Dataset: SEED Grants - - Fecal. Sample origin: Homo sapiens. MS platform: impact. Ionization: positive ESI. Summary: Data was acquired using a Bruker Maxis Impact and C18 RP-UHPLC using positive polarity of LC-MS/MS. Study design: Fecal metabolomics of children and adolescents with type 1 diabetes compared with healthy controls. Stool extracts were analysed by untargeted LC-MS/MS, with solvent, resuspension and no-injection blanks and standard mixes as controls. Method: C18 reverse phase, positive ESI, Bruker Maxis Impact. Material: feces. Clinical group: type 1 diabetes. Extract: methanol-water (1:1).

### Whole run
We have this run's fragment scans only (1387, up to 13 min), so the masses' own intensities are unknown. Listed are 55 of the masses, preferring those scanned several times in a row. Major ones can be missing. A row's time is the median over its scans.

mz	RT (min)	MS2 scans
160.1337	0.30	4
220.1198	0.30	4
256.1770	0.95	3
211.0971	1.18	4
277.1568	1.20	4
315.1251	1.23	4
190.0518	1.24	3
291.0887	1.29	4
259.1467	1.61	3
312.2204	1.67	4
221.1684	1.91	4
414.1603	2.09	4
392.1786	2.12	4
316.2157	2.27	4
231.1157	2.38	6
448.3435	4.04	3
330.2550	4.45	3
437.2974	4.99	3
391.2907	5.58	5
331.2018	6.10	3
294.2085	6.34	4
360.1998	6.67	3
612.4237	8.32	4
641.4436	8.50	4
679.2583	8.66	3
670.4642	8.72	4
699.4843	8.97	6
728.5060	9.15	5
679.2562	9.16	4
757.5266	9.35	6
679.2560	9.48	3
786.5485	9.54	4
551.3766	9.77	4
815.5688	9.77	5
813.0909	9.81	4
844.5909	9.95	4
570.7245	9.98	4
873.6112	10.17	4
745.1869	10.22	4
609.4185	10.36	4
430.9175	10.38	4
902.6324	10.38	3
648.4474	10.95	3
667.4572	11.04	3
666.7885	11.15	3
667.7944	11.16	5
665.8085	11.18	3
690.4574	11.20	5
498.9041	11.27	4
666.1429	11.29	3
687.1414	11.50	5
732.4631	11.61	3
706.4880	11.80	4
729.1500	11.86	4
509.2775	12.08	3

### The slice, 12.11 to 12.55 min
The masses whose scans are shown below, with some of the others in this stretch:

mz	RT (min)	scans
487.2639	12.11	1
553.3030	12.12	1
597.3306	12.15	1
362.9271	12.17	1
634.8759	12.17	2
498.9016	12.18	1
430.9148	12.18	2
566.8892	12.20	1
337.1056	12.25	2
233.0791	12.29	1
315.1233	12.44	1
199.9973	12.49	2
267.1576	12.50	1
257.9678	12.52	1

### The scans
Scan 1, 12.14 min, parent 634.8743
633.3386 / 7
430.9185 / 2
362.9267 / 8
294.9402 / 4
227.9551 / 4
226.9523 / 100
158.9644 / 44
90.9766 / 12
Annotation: Reads as salt cluster ion. (p = 0.80)

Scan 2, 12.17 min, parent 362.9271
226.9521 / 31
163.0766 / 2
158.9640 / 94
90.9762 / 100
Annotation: Reads as salt cluster ion. (p = 0.80)

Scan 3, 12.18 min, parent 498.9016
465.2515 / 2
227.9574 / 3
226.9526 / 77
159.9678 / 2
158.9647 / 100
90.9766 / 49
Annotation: Reads as salt cluster ion. (p = 0.96)

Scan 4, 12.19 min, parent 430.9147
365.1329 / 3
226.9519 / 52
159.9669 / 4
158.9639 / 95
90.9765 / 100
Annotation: Reads as salt cluster ion. (p = 0.80)

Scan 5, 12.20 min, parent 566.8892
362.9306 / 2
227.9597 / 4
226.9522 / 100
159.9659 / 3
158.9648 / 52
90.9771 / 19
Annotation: Reads as salt cluster ion. (p = 0.80)

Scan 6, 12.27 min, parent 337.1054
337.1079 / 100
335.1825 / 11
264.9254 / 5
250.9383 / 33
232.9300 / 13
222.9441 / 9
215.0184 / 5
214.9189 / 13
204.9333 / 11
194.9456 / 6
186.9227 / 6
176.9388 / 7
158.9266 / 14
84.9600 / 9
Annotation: Ion formula probably C18H18NaO5+. Another ion of the same compound would help confirm this.

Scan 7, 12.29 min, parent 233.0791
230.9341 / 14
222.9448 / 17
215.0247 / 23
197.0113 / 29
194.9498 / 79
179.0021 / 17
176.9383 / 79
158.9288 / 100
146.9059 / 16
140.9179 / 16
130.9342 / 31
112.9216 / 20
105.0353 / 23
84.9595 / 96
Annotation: Reads as inorganic or metal-containing ion. (p = 0.80)

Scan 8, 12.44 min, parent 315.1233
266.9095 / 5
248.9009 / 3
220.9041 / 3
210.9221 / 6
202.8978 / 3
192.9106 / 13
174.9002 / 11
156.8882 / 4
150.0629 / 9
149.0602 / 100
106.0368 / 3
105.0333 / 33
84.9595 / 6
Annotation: [M+H]+ of C18H18O5; best candidate, uncertain: Diethylene glycol dibenzoate, O=C(OCCOCCOC(=O)c1ccccc1)c1ccccc1. A better scan would help confirm this. (p = 0.56).
Structure candidates for C18H18O5 [M+H]+, most likely first:
Diethylene glycol dibenzoate, O=C(OCCOCCOC(=O)c1ccccc1)c1ccccc1 (56%)
other (44%)
Fragment ions:
105.0333 = C7H5O+
149.0602 = C9H9O2+

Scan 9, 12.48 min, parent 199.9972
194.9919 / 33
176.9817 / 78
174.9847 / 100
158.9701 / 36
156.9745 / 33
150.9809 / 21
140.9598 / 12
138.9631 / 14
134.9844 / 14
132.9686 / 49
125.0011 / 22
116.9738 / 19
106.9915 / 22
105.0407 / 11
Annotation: Reads as inorganic or metal-containing ion. (p = 0.80)

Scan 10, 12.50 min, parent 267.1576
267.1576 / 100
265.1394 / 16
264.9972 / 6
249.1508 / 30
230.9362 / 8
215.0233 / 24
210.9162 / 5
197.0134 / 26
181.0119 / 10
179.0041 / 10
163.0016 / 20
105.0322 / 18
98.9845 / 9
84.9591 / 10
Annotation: Ion formula C13H24NaO4+; adduct and structure open. A better scan would help confirm this.

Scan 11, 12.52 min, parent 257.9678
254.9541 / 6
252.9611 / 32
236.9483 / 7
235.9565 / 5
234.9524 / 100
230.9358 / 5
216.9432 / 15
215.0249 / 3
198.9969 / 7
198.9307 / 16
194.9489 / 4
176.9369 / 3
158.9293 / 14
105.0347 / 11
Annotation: Reads as inorganic or metal-containing ion. (p = 0.80)

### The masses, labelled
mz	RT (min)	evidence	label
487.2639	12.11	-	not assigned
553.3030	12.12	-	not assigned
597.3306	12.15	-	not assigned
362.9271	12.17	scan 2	probably a salt cluster ion
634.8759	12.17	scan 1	probably a salt cluster ion
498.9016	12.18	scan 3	probably a salt cluster ion
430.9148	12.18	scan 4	probably a salt cluster ion
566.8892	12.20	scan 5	probably a salt cluster ion
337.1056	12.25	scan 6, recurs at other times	tentatively C18H18NaO5+ (perhaps background, or a peak's tail)
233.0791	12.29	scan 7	probably an inorganic or metal-containing ion
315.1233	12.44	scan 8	tentatively Diethylene glycol dibenzoate, C18H18O5 [M+H]+, usually a lab contaminant
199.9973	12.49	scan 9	probably an inorganic or metal-containing ion
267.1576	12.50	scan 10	probably C13H24NaO4+
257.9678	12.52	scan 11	probably an inorganic or metal-containing ion